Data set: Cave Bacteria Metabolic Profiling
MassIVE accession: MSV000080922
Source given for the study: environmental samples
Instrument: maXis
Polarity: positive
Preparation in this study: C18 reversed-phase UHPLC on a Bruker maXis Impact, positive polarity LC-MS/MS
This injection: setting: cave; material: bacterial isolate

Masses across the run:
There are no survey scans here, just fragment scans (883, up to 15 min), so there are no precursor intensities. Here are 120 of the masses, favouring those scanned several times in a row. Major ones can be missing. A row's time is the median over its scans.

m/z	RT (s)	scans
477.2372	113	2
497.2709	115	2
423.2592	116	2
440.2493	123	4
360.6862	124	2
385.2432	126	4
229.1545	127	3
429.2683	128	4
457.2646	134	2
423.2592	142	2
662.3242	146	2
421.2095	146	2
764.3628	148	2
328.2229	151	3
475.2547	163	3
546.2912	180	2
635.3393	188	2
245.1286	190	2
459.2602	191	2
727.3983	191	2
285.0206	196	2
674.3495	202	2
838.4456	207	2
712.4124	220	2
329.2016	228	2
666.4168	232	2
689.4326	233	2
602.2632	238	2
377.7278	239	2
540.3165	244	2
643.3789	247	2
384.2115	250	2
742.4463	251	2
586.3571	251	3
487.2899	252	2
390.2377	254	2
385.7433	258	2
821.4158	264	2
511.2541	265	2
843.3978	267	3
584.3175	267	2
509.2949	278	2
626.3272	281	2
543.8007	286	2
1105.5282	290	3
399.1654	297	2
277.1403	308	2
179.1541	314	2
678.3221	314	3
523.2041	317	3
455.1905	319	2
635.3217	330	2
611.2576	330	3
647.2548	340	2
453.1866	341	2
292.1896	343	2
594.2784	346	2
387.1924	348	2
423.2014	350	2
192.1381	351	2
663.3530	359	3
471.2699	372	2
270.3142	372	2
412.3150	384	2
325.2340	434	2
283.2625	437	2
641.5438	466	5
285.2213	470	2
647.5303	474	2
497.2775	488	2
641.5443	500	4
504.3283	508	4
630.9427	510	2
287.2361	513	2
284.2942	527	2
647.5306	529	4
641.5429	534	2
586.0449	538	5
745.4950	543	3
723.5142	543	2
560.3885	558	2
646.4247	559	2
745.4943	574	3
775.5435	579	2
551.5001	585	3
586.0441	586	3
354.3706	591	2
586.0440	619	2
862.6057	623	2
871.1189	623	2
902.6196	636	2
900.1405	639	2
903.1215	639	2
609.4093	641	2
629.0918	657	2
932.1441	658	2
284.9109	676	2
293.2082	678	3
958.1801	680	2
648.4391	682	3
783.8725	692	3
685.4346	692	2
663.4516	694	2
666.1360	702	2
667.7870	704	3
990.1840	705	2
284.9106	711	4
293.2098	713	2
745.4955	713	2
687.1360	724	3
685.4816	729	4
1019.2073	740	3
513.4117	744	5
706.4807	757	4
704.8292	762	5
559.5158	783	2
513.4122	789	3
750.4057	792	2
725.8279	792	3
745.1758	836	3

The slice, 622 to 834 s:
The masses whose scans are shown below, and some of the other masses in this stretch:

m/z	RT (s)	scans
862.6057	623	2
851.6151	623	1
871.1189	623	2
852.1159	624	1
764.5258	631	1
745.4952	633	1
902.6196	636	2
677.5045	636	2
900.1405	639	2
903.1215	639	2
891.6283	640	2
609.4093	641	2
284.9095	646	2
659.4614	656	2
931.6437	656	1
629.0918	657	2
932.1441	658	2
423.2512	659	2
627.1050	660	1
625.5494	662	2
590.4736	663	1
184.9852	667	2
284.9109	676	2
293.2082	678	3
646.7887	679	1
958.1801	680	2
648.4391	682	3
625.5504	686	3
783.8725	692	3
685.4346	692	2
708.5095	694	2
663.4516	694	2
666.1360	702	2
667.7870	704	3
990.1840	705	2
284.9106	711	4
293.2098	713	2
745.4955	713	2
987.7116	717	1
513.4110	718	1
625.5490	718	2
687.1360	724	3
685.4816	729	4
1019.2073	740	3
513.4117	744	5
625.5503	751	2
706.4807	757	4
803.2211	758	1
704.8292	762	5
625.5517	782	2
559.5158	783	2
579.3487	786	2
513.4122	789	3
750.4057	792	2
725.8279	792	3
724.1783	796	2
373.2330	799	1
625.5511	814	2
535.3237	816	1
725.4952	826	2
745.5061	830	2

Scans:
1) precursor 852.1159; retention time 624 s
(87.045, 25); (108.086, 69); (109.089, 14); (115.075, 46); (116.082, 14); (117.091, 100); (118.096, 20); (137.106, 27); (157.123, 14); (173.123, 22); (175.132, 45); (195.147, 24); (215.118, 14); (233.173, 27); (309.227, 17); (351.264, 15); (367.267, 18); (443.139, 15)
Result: Small ions: 87.045 C4H7O2+.

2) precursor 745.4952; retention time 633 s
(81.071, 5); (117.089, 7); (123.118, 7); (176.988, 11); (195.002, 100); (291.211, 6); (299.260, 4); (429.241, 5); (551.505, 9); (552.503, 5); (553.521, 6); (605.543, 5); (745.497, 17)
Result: Ion formula probably C38H75NaO10P+.
Annotated peaks:
81.071: C6H9+
117.089: C6H13O2+
123.118: C9H15+
195.002: C3H9NaO6P+
299.260: C18H35O3+
553.521: C35H69O4+ (loss of C3H6NaO6P)
745.497: C38H75NaO10P+ (precursor)

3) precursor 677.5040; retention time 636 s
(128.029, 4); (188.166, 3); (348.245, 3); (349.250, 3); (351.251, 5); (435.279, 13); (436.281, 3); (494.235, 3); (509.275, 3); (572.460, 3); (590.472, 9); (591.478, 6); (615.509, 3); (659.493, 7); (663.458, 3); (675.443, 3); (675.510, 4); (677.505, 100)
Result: Tentatively CC(C)CCCCCCCCCCCC(=O)OC(CCCCCCCCCCCC(C)C)CC(=O)NCC(=O)NC(CO)C(=O)O or a related isomer (C37H70N2O7, [M+Na]+). A better scan would help confirm this. (p = 0.51).
Ranked candidates for C37H70N2O7 [M+Na]+:
CC(C)CCCCCCCCCCCC(=O)OC(CCCCCCCCCCCC(C)C)CC(=O)NCC(=O)NC(CO)C(=O)O, p=0.39
NAGlySer 15:0/17:0, CCCCCCCCCCCCCCC(=O)OC(CCCCCCCC)CCCCCCCC(=O)NCC(=O)NC(CO)C(=O)O, p=0.06
CCCC(C)CCCCCCCCCC(CC(=O)NCC(=O)NC(CO)C(=O)O)OC(=O)CCCCCCCCCCCC(C)C, p=0.04
something else, p=0.51
Annotated peaks:
188.166: C10H22NO2+
435.279: C22H40N2NaO5+
572.460: C34H63NNaO4+ (loss of C3H7NO3)
615.509: C36H68N2NaO4+ (loss of CH2O3)
659.493: C37H68N2NaO6+ (loss of H2O)
677.505: C37H70N2NaO7+ (precursor)

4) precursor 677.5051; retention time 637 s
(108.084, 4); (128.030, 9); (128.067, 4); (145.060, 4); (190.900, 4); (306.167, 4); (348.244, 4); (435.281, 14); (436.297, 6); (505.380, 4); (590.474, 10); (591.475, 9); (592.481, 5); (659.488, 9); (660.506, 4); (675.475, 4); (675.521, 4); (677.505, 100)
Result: Ion C37H70N2NaO7+, likely [M+Na]+ of C37H70N2O7; structure open. (p = 0.87). Likely class: Carboxylic acids and derivatives. A better scan would help confirm this.
Ranked candidates for C37H70N2O7 [M+Na]+:
CC(C)CCCCCCCCCCCC(=O)OC(CCCCCCCCCCCC(C)C)CC(=O)NCC(=O)NC(CO)C(=O)O, p=0.39
NAGlySer 15:0/17:0, CCCCCCCCCCCCCCC(=O)OC(CCCCCCCC)CCCCCCCC(=O)NCC(=O)NC(CO)C(=O)O, p=0.06
CCCC(C)CCCCCCCCCC(CC(=O)NCC(=O)NC(CO)C(=O)O)OC(=O)CCCCCCCCCCCC(C)C, p=0.04
something else, p=0.51
Annotated peaks:
128.030: C3H7NNaO3+
128.067: C4H11NNaO2+
435.281: C22H40N2NaO5+
505.380: C26H53N2O7+ (loss of C11H17Na)
677.505: C37H70N2NaO7+ (precursor)

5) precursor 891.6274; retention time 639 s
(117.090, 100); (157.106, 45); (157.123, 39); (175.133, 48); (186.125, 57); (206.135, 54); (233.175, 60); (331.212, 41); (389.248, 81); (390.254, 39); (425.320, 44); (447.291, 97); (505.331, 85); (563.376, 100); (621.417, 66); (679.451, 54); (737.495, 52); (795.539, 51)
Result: Unknown.

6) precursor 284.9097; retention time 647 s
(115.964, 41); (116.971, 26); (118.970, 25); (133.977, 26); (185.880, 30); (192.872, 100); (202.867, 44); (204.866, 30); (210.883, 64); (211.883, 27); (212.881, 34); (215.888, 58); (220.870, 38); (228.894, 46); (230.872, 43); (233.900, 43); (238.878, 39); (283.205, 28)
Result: Reads as inorganic or metal-containing ion. A better scan would help confirm this. (p = 0.75)

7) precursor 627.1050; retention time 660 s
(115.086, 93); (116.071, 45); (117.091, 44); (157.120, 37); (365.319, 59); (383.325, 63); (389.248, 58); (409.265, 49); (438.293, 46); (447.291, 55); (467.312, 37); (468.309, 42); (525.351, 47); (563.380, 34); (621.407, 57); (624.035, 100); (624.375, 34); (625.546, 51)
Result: Small ions: 116.071 C5H10NO2+, 115.086 C5H11N2O+.

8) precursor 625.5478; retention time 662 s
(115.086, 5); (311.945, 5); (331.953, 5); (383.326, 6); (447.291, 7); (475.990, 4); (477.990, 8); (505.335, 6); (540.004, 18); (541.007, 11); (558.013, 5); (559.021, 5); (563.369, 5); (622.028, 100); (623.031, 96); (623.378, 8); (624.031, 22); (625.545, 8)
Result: Ion formula C37H73N2O5+; adduct and structure open. A better scan would help confirm this. Some main peaks are unassigned, so the spectrum may be mixed.

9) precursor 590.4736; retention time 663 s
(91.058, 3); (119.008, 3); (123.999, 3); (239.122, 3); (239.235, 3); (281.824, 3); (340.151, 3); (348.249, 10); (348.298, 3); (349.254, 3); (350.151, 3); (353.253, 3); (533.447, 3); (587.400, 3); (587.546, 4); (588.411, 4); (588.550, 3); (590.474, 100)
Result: Ion formula C34H65NNaO5+; adduct and structure open. This ion alone may not settle the call.

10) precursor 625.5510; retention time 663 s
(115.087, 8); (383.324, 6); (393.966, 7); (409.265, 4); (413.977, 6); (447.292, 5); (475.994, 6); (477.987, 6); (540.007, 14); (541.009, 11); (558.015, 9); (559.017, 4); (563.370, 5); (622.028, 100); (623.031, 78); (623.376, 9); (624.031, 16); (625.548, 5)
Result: Ion formula C37H73N2O5+; adduct and structure open. Some main peaks are unassigned, so the spectrum may be mixed.

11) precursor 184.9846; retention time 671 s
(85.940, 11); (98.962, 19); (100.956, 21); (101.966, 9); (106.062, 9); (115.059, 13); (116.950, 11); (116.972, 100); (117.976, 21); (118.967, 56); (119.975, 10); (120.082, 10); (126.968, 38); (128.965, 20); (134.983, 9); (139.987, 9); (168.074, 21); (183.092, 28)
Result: Reads as inorganic or metal-containing ion. (p = 0.80)

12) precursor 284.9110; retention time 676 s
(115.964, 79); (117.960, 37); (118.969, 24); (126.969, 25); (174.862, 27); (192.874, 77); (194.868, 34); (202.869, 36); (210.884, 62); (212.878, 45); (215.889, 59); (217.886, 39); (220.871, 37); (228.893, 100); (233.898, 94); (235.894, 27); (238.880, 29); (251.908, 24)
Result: Reads as inorganic or metal-containing ion. (p = 0.80)

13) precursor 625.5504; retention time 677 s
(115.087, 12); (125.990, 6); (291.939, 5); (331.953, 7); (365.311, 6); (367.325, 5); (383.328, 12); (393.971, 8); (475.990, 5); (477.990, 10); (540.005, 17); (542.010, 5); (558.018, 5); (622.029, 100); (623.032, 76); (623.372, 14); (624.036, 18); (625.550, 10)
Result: Ion formula C37H73N2O5+; adduct and structure open. Some main peaks are unassigned, so the spectrum may be mixed.

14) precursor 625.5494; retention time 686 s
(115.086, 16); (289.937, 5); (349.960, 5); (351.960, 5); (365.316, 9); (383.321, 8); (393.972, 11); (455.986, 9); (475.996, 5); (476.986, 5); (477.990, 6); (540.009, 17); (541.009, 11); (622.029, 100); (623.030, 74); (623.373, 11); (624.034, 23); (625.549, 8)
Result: Ion formula C37H73N2O5+; adduct and structure open. Some main peaks are unassigned, so the spectrum may be mixed.

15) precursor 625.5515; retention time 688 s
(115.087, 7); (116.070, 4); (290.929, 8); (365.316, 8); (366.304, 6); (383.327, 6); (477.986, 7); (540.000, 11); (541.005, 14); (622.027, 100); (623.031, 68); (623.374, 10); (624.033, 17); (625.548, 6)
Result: Ion formula C37H73N2O5+; adduct and structure open. Some main peaks are unassigned, so the spectrum may be mixed.

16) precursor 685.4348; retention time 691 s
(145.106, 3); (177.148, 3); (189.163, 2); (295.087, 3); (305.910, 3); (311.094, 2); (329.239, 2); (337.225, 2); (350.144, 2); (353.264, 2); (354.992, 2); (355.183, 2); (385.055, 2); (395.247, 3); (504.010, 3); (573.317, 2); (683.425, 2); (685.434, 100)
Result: Ion formula C42H63NaO4P+; adduct and structure open. This ion alone may not settle the call.

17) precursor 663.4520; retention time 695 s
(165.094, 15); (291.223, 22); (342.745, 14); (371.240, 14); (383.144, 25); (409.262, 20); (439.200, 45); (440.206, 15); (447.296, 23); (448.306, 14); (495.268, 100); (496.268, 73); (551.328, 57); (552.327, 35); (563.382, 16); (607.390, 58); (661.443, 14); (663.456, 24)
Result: [M+H]+ of C42H63O4P; best candidate, uncertain: Tris(2,4-di-tert-butylphenyl)phosphate, CC(C)(C)c1ccc(OP(=O)(Oc2ccc(C(C)(C)C)cc2C(C)(C)C)Oc2ccc(C(C)(C)C)cc2C(C)(C)C)c(C(C)(C)C)c1. (p = 0.52). Likely class: Organic phosphoric acids and derivatives.
Ranked candidates for C42H63O4P [M+H]+:
Tris(2,4-di-tert-butylphenyl)phosphate, CC(C)(C)c1ccc(OP(=O)(Oc2ccc(C(C)(C)C)cc2C(C)(C)C)Oc2ccc(C(C)(C)C)cc2C(C)(C)C)c(C(C)(C)C)c1, p=0.52
something else, p=0.48
Annotated peaks:
371.240: C27H31O+
383.144: C22H24O4P+
439.200: C26H32O4P+
495.268: C30H40O4P+ (loss of C12H24)
551.328: C34H48O4P+ (loss of C8H16)
607.390: C38H56O4P+ (loss of C4H8)
663.456: C42H64O4P+ (precursor)

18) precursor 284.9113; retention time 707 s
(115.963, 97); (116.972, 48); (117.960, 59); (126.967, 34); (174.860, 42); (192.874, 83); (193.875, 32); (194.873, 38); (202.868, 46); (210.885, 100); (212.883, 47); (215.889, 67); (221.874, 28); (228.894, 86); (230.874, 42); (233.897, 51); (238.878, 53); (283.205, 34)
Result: Reads as inorganic or metal-containing ion. (p = 0.80)

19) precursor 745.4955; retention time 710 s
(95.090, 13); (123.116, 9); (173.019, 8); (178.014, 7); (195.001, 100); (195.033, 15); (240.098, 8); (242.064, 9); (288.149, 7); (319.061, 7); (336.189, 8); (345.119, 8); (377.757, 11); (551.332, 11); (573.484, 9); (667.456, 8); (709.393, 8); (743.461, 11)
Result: Ion formula probably C38H75NaO10P+.

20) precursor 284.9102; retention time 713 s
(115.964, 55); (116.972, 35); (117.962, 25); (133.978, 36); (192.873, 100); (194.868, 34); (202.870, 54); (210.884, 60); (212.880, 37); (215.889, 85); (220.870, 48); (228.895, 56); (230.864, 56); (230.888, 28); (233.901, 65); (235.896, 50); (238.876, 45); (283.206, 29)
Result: Reads as inorganic or metal-containing ion. (p = 0.80)

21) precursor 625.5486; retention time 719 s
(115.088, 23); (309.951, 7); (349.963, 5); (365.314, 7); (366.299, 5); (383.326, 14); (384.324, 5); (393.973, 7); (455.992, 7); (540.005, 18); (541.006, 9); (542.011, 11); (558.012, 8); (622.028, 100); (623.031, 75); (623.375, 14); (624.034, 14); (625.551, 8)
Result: Ion formula C37H73N2O5+; adduct and structure open. Some main peaks are unassigned, so the spectrum may be mixed.

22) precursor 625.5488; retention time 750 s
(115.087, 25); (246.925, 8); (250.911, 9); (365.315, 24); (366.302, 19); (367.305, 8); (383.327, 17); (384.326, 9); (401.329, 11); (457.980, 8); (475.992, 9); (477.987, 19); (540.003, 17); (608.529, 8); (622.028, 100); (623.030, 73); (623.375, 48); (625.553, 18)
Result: Ion formula probably C37H73N2O5+. A better scan would help confirm this. Some main peaks are unassigned, so the spectrum may be mixed.

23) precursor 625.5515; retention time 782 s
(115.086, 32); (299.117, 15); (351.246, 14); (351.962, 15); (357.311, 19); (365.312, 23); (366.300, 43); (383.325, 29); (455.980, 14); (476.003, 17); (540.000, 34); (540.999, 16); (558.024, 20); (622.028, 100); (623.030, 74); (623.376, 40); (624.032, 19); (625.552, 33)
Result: Ion formula probably C37H73N2O5+. Some main peaks are unassigned, so the spectrum may be mixed.

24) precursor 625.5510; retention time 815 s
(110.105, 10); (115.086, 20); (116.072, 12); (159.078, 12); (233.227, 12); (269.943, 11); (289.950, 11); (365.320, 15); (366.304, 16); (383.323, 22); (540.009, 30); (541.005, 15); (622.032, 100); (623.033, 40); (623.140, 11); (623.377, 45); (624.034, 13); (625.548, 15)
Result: Ion formula probably C37H73N2O5+. Some main peaks are unassigned, so the spectrum may be mixed.

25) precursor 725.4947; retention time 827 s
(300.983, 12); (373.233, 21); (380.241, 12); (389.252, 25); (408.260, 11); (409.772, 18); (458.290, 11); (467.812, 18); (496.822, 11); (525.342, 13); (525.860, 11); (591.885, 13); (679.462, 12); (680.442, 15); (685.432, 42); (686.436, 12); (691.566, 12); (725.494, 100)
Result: Neutral losses: C2H7N to 680.442.

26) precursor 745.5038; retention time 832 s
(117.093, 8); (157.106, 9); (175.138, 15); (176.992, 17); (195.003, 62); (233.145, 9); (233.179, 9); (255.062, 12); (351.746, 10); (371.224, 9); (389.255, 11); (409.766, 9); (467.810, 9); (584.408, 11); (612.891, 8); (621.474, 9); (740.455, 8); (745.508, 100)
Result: Ion formula probably C38H75NaO10P+.
Annotated peaks:
117.093: C6H13O2+
176.992: C3H7NaO5P+
745.508: C38H75NaO10P+ (precursor)

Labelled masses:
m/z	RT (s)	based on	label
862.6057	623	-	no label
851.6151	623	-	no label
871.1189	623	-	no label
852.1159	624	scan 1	no label
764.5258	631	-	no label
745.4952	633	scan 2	tentatively C38H75NaO10P+
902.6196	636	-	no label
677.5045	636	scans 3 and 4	tentatively CC(C)CCCCCCCCCCCC(=O)OC(CCCCCCCCCCCC(C)C)CC(=O)NCC(=O)NC(CO)C(=O)O or an isomer, C37H70N2O7 [M+Na]+
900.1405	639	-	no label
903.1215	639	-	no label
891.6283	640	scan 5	no label
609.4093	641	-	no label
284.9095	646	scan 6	probably an inorganic or metal-containing ion
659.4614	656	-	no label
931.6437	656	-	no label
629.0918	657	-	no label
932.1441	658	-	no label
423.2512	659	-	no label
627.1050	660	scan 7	no label
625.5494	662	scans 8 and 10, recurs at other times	probably C37H73N2O5+ (the spectrum may be mixed) (perhaps background, or a peak's tail)
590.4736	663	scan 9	probably C34H65NNaO5+
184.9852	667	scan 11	probably an inorganic or metal-containing ion
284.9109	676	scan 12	probably an inorganic or metal-containing ion
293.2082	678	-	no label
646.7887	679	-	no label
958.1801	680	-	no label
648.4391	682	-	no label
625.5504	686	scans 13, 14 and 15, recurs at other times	probably C37H73N2O5+ (the spectrum may be mixed) (perhaps background, or a peak's tail)
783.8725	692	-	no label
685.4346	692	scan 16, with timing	probably [M+Na]+ of the molecule that gives 663.4516 (tentatively Tris(2,4-di-tert-butylphenyl)phosphate), usually a lab contaminant
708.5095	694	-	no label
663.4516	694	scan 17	tentatively Tris(2,4-di-tert-butylphenyl)phosphate, C42H63O4P [M+H]+, usually a lab contaminant
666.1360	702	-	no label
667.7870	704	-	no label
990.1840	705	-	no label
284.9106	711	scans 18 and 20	probably an inorganic or metal-containing ion
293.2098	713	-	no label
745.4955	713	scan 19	tentatively C38H75NaO10P+
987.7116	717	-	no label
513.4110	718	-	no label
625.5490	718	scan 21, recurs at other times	probably C37H73N2O5+ (the spectrum may be mixed) (perhaps background, or a peak's tail)
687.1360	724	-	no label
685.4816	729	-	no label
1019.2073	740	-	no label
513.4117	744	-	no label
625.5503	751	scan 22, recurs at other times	tentatively C37H73N2O5+ (the spectrum may be mixed) (perhaps background, or a peak's tail)
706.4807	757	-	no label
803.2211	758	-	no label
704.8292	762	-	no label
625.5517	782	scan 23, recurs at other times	tentatively C37H73N2O5+ (the spectrum may be mixed) (perhaps background, or a peak's tail)
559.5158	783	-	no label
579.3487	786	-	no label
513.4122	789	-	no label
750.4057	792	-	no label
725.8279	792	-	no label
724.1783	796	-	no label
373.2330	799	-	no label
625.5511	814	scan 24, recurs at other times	tentatively C37H73N2O5+ (the spectrum may be mixed) (perhaps background, or a peak's tail)
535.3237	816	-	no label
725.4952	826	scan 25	no label
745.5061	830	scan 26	tentatively C38H75NaO10P+

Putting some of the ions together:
- At 694 s, 2 masses probably come from one molecule, tentatively Tris(2,4-di-tert-butylphenyl)phosphate (C42H63O4P), usually a lab contaminant: 663.4516 [M+H]+ and 685.4346 [M+Na]+.